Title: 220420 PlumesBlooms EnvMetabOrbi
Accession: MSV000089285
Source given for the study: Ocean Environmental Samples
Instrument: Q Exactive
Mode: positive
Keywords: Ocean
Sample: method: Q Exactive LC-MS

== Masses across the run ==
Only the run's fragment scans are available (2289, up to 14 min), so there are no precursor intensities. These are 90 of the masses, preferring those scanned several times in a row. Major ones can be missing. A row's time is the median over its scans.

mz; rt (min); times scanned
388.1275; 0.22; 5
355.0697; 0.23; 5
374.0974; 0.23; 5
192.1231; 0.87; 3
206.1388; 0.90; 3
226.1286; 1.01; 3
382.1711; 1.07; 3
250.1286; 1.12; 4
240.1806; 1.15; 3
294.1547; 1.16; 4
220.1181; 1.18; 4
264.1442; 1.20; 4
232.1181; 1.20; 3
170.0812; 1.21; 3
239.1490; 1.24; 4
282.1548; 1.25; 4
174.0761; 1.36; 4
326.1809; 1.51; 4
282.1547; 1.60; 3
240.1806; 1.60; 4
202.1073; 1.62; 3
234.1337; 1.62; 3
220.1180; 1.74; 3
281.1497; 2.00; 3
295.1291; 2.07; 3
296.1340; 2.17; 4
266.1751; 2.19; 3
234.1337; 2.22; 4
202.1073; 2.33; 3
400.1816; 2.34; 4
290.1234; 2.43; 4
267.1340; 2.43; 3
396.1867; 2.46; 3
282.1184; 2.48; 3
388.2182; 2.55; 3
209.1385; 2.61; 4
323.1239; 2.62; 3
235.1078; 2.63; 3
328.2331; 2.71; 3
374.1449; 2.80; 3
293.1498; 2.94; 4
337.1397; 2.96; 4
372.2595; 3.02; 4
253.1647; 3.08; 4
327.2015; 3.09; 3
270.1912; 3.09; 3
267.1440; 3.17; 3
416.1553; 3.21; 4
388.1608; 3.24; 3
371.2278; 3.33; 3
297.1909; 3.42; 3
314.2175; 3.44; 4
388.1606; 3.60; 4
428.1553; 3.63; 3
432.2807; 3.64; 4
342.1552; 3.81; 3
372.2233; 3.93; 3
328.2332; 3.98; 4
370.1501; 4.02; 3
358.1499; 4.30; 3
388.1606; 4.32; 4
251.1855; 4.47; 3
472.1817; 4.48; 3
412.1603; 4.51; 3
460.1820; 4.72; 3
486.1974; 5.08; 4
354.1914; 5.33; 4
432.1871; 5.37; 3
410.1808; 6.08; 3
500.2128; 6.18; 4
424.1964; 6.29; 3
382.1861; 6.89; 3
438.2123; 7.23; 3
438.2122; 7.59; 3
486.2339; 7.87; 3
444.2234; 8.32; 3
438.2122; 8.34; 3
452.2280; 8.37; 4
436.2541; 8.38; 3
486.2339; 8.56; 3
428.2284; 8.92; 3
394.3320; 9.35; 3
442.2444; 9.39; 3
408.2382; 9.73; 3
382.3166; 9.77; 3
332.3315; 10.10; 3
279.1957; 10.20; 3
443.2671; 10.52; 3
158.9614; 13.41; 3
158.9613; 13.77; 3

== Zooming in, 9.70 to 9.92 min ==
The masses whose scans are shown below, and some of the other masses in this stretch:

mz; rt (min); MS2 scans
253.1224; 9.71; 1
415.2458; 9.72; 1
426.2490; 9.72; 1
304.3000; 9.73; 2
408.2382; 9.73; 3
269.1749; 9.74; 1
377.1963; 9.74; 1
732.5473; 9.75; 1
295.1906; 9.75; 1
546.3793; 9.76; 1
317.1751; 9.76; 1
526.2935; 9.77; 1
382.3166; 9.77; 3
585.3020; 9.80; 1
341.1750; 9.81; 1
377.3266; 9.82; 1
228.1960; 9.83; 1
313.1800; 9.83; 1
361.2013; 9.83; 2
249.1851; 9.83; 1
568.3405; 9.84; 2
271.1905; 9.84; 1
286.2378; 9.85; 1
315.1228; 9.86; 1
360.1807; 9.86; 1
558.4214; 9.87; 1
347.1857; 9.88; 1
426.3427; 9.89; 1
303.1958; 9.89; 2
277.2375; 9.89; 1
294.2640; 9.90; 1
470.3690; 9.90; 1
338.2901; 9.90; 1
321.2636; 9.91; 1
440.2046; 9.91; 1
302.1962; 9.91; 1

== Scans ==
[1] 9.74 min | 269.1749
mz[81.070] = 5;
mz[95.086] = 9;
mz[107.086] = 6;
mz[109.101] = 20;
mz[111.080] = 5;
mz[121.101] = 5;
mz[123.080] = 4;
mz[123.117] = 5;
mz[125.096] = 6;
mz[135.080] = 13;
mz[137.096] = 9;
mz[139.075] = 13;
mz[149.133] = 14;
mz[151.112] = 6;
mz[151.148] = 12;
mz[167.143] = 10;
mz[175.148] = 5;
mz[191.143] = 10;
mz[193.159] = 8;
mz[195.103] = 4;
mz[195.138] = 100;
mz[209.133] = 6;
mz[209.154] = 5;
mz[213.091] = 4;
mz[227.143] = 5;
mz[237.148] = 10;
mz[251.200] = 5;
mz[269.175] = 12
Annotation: C15H25O4+; most likely C15H24O4 as [M+H]+. No structure assigned.
Peak formulas, by exact mass: 81.070 C6H9+; 95.086 C7H11+; 107.086 C8H11+; 109.101 C8H13+; 111.080 C7H11O+; 121.101 C9H13+; 123.080 C8H11O+; 123.117 C9H15+; 125.096 C8H13O+; 135.080 C9H11O+; 137.096 C9H13O+; 139.075 C8H11O2+; 149.133 C11H17+; 151.112 C10H15O+; 151.148 C11H19+; 167.143 C11H19O+; 175.148 C13H19+; 191.143 C13H19O+; 193.159 C13H21O+; 195.103 C11H15O3+; 195.138 C12H19O2+; 209.154 C13H21O2+; 237.148 C14H21O3+; 269.175 C15H25O4+ (precursor)

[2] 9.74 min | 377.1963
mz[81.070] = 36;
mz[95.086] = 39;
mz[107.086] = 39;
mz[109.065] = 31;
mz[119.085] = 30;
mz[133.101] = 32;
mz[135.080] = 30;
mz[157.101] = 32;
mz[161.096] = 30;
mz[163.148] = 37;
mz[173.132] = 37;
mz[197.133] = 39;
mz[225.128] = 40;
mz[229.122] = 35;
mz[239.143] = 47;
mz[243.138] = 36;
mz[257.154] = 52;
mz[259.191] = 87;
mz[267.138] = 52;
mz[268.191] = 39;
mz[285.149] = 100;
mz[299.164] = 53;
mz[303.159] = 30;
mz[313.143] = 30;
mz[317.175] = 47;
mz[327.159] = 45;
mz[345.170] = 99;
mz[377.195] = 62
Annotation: Composition C21H29O6+; not identified further. Class: Prenol lipids.
Peak formulas, by exact mass: 81.070 C6H9+; 95.086 C7H11+; 107.086 C8H11+; 109.065 C7H9O+; 119.085 C9H11+; 133.101 C10H13+; 135.080 C9H11O+; 157.101 C12H13+; 161.096 C11H13O+; 163.148 C12H19+; 173.132 C13H17+; 197.133 C15H17+; 225.128 C16H17O+; 229.122 C15H17O2+; 239.143 C17H19O+; 243.138 C16H19O2+; 257.154 C17H21O2+; 267.138 C18H19O2+; 285.149 C18H21O3+; 299.164 C19H23O3+; 303.159 C18H23O4+; 313.143 C19H21O4+; 317.175 C19H25O4+; 327.159 C20H23O4+; 345.170 C20H25O5+; 377.195 C21H29O6+ (precursor)

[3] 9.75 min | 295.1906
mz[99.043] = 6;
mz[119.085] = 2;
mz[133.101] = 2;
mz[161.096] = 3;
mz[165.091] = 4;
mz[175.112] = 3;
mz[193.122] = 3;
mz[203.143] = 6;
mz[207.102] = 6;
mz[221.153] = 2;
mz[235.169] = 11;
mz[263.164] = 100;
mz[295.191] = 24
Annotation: C17H27O4+; most likely C17H26O4 as [M+H]+. No structure assigned.
Peak formulas, by exact mass: 203.143 C14H19O+; 207.102 C12H15O3+; 235.169 C15H23O2+; 263.164 C16H23O3+; 295.191 C17H27O4+ (precursor)

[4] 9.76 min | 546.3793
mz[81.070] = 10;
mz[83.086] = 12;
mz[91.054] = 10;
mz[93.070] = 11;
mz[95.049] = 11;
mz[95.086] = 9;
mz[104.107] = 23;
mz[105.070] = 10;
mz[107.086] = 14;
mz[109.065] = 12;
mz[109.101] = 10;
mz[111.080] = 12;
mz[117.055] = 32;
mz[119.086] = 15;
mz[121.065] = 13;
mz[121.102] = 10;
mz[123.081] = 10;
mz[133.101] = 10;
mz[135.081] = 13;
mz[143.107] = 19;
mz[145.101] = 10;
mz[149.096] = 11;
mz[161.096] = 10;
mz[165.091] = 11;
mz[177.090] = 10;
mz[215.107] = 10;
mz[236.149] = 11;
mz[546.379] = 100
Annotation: Ion formula probably C32H52NO6+.
Peak formulas, by exact mass: 81.070 C6H9+; 83.086 C6H11+; 91.054 C7H7+; 93.070 C7H9+; 95.049 C6H7O+; 95.086 C7H11+; 104.107 C5H14NO+; 105.070 C8H9+; 107.086 C8H11+; 109.065 C7H9O+; 109.101 C8H13+; 111.080 C7H11O+; 117.055 C5H9O3+; 119.086 C9H11+; 121.065 C8H9O+; 121.102 C9H13+; 123.081 C8H11O+; 133.101 C10H13+; 135.081 C9H11O+; 143.107 C8H15O2+; 145.101 C11H13+; 149.096 C10H13O+; 161.096 C11H13O+; 165.091 C10H13O2+; 177.090 C11H13O2+; 215.107 C14H15O2+; 236.149 C10H22NO5+; 546.379 C32H52NO6+ (precursor)

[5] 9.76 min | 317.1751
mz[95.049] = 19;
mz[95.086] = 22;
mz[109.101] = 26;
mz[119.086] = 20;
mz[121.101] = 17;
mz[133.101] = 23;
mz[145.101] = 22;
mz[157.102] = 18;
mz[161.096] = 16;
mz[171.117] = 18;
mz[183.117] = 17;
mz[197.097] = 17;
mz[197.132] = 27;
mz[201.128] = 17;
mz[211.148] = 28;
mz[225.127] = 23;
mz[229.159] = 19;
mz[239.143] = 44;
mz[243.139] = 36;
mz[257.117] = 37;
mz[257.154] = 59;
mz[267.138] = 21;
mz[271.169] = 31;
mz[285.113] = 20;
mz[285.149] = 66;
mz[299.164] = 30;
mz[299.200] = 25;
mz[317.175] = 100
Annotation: Composition C19H25O4+; not identified further.
Peak formulas, by exact mass: 95.049 C6H7O+; 95.086 C7H11+; 109.101 C8H13+; 119.086 C9H11+; 121.101 C9H13+; 133.101 C10H13+; 145.101 C11H13+; 157.102 C12H13+; 161.096 C11H13O+; 171.117 C13H15+; 183.117 C14H15+; 197.097 C14H13O+; 197.132 C15H17+; 201.128 C14H17O+; 211.148 C16H19+; 225.127 C16H17O+; 229.159 C16H21O+; 239.143 C17H19O+; 243.139 C16H19O2+; 257.117 C16H17O3+; 257.154 C17H21O2+; 267.138 C18H19O2+; 271.169 C18H23O2+; 285.149 C18H21O3+; 299.164 C19H23O3+; 317.175 C19H25O4+ (precursor)

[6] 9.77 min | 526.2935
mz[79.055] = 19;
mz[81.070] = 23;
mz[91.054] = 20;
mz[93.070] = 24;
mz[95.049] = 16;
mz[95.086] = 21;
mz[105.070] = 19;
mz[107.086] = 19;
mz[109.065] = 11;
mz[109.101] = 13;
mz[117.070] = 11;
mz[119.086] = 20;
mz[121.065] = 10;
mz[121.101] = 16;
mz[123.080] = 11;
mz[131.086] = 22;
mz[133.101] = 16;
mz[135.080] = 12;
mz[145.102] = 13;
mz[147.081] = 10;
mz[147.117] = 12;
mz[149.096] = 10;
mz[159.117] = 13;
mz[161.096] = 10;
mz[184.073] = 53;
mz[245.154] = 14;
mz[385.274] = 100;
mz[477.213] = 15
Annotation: Composition C27H45NO7P+; not identified further.
Peak formulas, by exact mass: 79.055 C6H7+; 81.070 C6H9+; 91.054 C7H7+; 93.070 C7H9+; 95.049 C6H7O+; 95.086 C7H11+; 105.070 C8H9+; 107.086 C8H11+; 109.065 C7H9O+; 109.101 C8H13+; 117.070 C9H9+; 119.086 C9H11+; 121.065 C8H9O+; 121.101 C9H13+; 123.080 C8H11O+; 131.086 C10H11+; 133.101 C10H13+; 135.080 C9H11O+; 145.102 C11H13+; 147.081 C10H11O+; 147.117 C11H15+; 149.096 C10H13O+; 159.117 C12H15+; 161.096 C11H13O+; 184.073 C5H15NO4P+; 245.154 C16H21O2+; 385.274 C25H37O3+

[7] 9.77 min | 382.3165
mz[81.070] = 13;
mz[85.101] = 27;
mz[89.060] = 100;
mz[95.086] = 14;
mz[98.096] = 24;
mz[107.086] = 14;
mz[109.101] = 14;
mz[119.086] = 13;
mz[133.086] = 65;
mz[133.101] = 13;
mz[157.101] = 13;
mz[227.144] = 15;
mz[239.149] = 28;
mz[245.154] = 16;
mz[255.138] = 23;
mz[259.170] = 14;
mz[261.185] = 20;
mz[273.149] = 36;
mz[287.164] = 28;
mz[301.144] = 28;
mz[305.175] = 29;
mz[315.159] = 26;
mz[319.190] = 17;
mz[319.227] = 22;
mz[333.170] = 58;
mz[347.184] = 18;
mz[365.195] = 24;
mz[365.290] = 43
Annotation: Composition C19H44NO6+; not identified further. Some main peaks are unassigned, so the spectrum may be mixed.

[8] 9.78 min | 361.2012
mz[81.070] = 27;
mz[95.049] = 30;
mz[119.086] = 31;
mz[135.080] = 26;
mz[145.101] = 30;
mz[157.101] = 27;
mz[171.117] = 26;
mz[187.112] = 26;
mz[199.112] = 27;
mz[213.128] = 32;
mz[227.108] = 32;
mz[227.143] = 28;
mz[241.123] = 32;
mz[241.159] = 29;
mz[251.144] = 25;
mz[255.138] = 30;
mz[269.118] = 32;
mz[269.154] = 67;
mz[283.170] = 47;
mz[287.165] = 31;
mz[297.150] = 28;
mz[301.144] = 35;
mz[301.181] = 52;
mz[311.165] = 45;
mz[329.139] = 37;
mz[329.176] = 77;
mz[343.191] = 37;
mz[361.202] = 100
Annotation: Composition C21H29O5+; not identified further.
Peak formulas, by exact mass: 81.070 C6H9+; 95.049 C6H7O+; 119.086 C9H11+; 135.080 C9H11O+; 145.101 C11H13+; 157.101 C12H13+; 171.117 C13H15+; 187.112 C13H15O+; 199.112 C14H15O+; 213.128 C15H17O+; 227.143 C16H19O+; 241.123 C16H17O2+; 241.159 C17H21O+; 251.144 C18H19O+; 255.138 C17H19O2+; 269.154 C18H21O2+; 283.170 C19H23O2+; 287.165 C18H23O3+; 297.150 C19H21O3+; 301.144 C18H21O4+; 301.181 C19H25O3+; 311.165 C20H23O3+; 329.176 C20H25O4+; 343.191 C21H27O4+; 361.202 C21H29O5+ (precursor)

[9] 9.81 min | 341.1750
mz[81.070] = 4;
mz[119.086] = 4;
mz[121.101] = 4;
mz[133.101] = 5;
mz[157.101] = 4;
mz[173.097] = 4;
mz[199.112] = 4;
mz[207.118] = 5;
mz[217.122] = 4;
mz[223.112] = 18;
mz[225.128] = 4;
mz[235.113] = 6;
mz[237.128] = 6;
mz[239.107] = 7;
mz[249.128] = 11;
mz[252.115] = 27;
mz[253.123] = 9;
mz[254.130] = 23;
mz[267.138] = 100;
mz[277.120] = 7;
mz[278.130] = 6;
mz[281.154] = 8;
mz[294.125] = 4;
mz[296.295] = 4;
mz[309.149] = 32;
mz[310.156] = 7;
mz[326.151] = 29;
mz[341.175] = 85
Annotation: Composition C21H25O4+; not identified further.
Peak formulas, by exact mass: 119.086 C9H11+; 133.101 C10H13+; 157.101 C12H13+; 199.112 C14H15O+; 223.112 C16H15O+; 235.113 C17H15O+; 237.128 C17H17O+; 239.107 C16H15O2+; 249.128 C18H17O+; 252.115 C17H16O2+•; 253.123 C17H17O2+; 254.130 C17H18O2+•; 267.138 C18H19O2+; 281.154 C19H21O2+; 309.149 C20H21O3+; 326.151 C20H22O4+•; 341.175 C21H25O4+ (precursor)

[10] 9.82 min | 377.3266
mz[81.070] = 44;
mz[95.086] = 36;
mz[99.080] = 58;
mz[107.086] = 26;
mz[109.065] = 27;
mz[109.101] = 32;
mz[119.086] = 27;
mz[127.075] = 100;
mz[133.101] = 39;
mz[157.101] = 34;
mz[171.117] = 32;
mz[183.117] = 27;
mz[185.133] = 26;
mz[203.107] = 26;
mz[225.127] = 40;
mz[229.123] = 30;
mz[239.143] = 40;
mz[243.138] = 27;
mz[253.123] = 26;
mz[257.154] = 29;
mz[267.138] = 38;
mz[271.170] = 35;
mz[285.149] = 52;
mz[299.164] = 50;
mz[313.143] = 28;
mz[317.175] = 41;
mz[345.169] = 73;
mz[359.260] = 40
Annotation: Ion formula probably C21H45O5+. This spectrum alone may not be enough to confirm it.

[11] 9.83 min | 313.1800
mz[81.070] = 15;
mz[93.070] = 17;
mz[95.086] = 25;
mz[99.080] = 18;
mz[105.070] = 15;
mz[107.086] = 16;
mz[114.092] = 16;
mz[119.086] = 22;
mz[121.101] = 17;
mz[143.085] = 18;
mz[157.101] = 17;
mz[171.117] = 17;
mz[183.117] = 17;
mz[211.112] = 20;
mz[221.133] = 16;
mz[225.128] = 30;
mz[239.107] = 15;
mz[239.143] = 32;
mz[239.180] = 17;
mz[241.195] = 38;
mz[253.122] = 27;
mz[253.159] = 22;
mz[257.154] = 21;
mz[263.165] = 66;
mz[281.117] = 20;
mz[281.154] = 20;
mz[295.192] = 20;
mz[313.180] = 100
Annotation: Composition C20H25O3+; not identified further.
Peak formulas, by exact mass: 81.070 C6H9+; 93.070 C7H9+; 95.086 C7H11+; 99.080 C6H11O+; 105.070 C8H9+; 107.086 C8H11+; 119.086 C9H11+; 121.101 C9H13+; 143.085 C11H11+; 157.101 C12H13+; 171.117 C13H15+; 183.117 C14H15+; 211.112 C15H15O+; 221.133 C17H17+; 225.128 C16H17O+; 239.107 C16H15O2+; 239.143 C17H19O+; 239.180 C18H23+; 241.195 C18H25+; 253.122 C17H17O2+; 253.159 C18H21O+; 257.154 C17H21O2+; 263.165 C16H23O3+; 281.154 C19H21O2+; 313.180 C20H25O3+ (precursor)

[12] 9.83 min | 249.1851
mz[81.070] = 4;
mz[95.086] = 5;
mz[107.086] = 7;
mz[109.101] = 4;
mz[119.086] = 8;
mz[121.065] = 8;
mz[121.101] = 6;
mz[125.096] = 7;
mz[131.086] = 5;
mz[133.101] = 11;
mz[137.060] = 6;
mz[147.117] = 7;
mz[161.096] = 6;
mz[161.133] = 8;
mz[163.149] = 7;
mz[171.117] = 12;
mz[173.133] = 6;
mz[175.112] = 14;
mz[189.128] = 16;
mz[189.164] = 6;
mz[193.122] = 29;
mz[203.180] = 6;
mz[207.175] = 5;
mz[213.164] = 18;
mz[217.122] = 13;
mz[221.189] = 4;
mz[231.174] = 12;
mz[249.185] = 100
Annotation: Composition C16H25O2+; not identified further.
Peak formulas, by exact mass: 81.070 C6H9+; 95.086 C7H11+; 107.086 C8H11+; 109.101 C8H13+; 119.086 C9H11+; 121.065 C8H9O+; 121.101 C9H13+; 125.096 C8H13O+; 131.086 C10H11+; 133.101 C10H13+; 137.060 C8H9O2+; 147.117 C11H15+; 161.096 C11H13O+; 161.133 C12H17+; 163.149 C12H19+; 171.117 C13H15+; 173.133 C13H17+; 175.112 C12H15O+; 189.128 C13H17O+; 189.164 C14H21+; 193.122 C12H17O2+; 203.180 C15H23+; 207.175 C14H23O+; 213.164 C16H21+; 221.189 C15H25O+; 231.174 C16H23O+; 249.185 C16H25O2+ (precursor)

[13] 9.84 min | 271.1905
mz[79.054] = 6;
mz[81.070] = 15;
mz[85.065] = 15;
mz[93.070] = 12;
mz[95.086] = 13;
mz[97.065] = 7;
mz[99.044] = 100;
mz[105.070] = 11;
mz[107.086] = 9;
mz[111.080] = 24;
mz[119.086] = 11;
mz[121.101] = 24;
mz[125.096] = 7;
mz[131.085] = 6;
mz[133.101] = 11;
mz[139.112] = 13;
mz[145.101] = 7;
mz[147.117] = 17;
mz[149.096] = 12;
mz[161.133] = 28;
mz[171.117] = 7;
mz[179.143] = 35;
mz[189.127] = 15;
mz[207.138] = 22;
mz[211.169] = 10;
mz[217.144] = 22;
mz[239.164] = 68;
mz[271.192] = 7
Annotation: C15H27O4+; most likely C15H26O4 as [M+H]+. No structure assigned.
Peak formulas, by exact mass: 79.054 C6H7+; 81.070 C6H9+; 85.065 C5H9O+; 93.070 C7H9+; 95.086 C7H11+; 97.065 C6H9O+; 99.044 C5H7O2+; 105.070 C8H9+; 107.086 C8H11+; 111.080 C7H11O+; 119.086 C9H11+; 121.101 C9H13+; 125.096 C8H13O+; 131.085 C10H11+; 133.101 C10H13+; 139.112 C9H15O+; 145.101 C11H13+; 147.117 C11H15+; 149.096 C10H13O+; 161.133 C12H17+; 171.117 C13H15+; 179.143 C12H19O+; 189.127 C13H17O+; 207.138 C13H19O2+; 211.169 C13H23O2+; 217.144 C11H21O4+; 239.164 C14H23O3+; 271.192 C15H27O4+ (precursor)

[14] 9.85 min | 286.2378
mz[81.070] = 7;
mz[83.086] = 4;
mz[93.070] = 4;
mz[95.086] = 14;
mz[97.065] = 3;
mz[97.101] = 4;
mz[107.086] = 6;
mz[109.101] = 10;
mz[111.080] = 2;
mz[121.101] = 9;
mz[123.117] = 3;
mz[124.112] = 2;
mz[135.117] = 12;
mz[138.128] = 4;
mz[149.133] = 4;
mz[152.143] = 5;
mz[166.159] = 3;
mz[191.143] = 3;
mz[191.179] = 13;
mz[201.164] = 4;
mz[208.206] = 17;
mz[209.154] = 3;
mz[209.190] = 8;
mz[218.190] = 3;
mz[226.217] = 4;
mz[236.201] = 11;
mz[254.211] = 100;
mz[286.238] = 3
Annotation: Composition C16H32NO3+; not identified further.
Peak formulas, by exact mass: 81.070 C6H9+; 83.086 C6H11+; 95.086 C7H11+; 107.086 C8H11+; 109.101 C8H13+; 121.101 C9H13+; 135.117 C10H15+; 138.128 C9H16N+; 149.133 C11H17+; 152.143 C10H18N+; 191.179 C14H23+; 201.164 C15H21+; 208.206 C14H26N+; 209.190 C14H25O+; 236.201 C15H26NO+; 254.211 C15H28NO2+; 286.238 C16H32NO3+ (precursor)

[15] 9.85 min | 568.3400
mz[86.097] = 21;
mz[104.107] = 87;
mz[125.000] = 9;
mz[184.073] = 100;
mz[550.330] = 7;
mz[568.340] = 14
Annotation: lysophosphatidylcholine; LPC 22:6; C30H50NO7P; [M+H]+. The chain is known only by its carbons and double bonds.
Peak formulas, by exact mass: 86.097 C5H12N+; 104.107 C5H14NO+; 125.000 C2H6O4P+; 184.073 C5H15NO4P+; 550.330 C30H49NO6P+; 568.340 C30H51NO7P+ (precursor)

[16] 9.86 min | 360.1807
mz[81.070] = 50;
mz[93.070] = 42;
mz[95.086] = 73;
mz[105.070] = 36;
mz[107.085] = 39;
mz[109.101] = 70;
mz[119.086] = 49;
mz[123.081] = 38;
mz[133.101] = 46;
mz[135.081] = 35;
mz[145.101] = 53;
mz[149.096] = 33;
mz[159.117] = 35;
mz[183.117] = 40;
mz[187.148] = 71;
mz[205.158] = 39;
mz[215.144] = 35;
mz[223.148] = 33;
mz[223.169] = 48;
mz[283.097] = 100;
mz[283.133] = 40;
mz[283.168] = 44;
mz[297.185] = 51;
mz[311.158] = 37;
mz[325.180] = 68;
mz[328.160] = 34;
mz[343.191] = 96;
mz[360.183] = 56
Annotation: Ion formula probably C20H26NO5+.
Peak formulas, by exact mass: 81.070 C6H9+; 93.070 C7H9+; 95.086 C7H11+; 105.070 C8H9+; 107.085 C8H11+; 109.101 C8H13+; 119.086 C9H11+; 123.081 C8H11O+; 133.101 C10H13+; 135.081 C9H11O+; 145.101 C11H13+; 149.096 C10H13O+; 159.117 C12H15+; 183.117 C14H15+; 187.148 C14H19+; 205.158 C14H21O+; 215.144 C15H19O+; 223.148 C17H19+; 223.169 C14H23O2+; 283.097 C17H15O4+; 283.133 C18H19O3+; 360.183 C20H26NO5+ (precursor)

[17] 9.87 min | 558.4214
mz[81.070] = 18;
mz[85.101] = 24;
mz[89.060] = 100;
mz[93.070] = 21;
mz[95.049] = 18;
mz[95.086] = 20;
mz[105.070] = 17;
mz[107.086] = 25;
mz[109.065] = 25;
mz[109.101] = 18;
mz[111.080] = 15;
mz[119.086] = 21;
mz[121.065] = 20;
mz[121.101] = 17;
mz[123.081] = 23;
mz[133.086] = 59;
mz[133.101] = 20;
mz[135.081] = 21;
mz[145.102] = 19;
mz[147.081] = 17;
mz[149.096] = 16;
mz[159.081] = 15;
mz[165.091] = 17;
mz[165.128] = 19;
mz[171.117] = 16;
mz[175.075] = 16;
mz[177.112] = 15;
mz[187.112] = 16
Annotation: Ion formula probably C27H60NO10+.
Peak formulas, by exact mass: 81.070 C6H9+; 85.101 C6H13+; 89.060 C4H9O2+; 93.070 C7H9+; 95.049 C6H7O+; 95.086 C7H11+; 105.070 C8H9+; 107.086 C8H11+; 109.065 C7H9O+; 109.101 C8H13+; 111.080 C7H11O+; 119.086 C9H11+; 121.065 C8H9O+; 121.101 C9H13+; 123.081 C8H11O+; 133.086 C6H13O3+; 133.101 C10H13+; 135.081 C9H11O+; 145.102 C11H13+; 147.081 C10H11O+; 149.096 C10H13O+; 159.081 C11H11O+; 165.091 C10H13O2+; 165.128 C11H17O+; 171.117 C13H15+; 175.075 C11H11O2+; 177.112 C8H17O4+; 187.112 C13H15O+

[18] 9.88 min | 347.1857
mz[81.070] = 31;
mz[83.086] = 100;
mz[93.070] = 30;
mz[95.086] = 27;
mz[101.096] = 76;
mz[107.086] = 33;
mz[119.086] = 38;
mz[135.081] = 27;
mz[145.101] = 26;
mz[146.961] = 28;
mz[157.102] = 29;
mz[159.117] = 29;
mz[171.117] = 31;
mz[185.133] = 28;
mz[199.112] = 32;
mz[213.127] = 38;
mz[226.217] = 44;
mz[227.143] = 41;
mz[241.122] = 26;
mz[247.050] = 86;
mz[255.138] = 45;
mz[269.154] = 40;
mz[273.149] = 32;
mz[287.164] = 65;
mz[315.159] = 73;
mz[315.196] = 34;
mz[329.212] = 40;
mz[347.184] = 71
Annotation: Composition C20H27O5+; not identified further.
Peak formulas, by exact mass: 81.070 C6H9+; 83.086 C6H11+; 93.070 C7H9+; 95.086 C7H11+; 101.096 C6H13O+; 107.086 C8H11+; 119.086 C9H11+; 135.081 C9H11O+; 145.101 C11H13+; 157.102 C12H13+; 159.117 C12H15+; 171.117 C13H15+; 185.133 C14H17+; 199.112 C14H15O+; 213.127 C15H17O+; 227.143 C16H19O+; 241.122 C16H17O2+; 255.138 C17H19O2+; 269.154 C18H21O2+; 273.149 C17H21O3+; 287.164 C18H23O3+; 315.159 C19H23O4+; 347.184 C20H27O5+ (precursor)

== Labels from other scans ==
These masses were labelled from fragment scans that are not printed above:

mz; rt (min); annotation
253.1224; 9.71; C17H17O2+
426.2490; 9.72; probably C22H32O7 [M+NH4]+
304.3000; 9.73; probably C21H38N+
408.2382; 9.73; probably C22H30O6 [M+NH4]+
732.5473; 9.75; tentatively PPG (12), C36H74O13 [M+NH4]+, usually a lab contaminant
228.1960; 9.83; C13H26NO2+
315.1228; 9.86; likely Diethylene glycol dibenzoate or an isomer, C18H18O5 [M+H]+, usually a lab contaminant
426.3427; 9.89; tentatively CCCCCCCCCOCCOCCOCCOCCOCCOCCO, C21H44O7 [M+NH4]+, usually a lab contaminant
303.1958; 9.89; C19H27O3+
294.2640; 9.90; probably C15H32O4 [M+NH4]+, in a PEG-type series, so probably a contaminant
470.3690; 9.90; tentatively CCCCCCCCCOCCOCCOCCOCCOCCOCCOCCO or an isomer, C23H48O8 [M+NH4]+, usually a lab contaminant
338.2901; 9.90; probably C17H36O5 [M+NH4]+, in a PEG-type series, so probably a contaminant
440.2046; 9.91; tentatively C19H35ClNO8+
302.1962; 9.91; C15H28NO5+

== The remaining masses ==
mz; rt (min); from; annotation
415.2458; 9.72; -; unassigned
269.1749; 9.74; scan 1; probably C15H24O4 [M+H]+
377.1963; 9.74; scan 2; C21H29O6+
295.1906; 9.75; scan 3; probably C17H26O4 [M+H]+
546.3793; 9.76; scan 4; tentatively C32H52NO6+
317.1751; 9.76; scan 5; C19H25O4+
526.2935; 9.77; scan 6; C27H45NO7P+
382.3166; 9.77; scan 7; probably C19H44NO6+ (the spectrum may be mixed), in a PEG-type series, so probably a contaminant
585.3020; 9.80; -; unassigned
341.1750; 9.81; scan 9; C21H25O4+
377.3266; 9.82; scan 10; tentatively C21H45O5+
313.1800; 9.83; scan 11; C20H25O3+
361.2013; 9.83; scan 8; C21H29O5+
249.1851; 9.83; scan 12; C16H25O2+
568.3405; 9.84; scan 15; LPC 22:6, C30H50NO7P [M+H]+
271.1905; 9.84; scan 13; probably C15H26O4 [M+H]+
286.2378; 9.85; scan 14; C16H32NO3+
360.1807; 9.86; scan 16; tentatively C20H26NO5+
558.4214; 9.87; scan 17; tentatively C27H60NO10+
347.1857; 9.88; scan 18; C20H27O5+
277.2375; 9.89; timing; probably [M+H]+ of the molecule that gives 294.2640 (C15H32O4), in a PEG-type series, so probably a contaminant
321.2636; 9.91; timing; probably [M+H]+ of the molecule that gives 338.2901 (C17H36O5), in a PEG-type series, so probably a contaminant

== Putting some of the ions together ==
- At 9.90 min, 2 masses probably come from one molecule, C15H32O4, in a PEG-type series, so probably a contaminant: 294.2640 [M+NH4]+ and 277.2375 [M+H]+.
- At 9.90 min, 2 masses probably come from one molecule, C17H36O5, in a PEG-type series, so probably a contaminant: 338.2901 [M+NH4]+ and 321.2636 [M+H]+.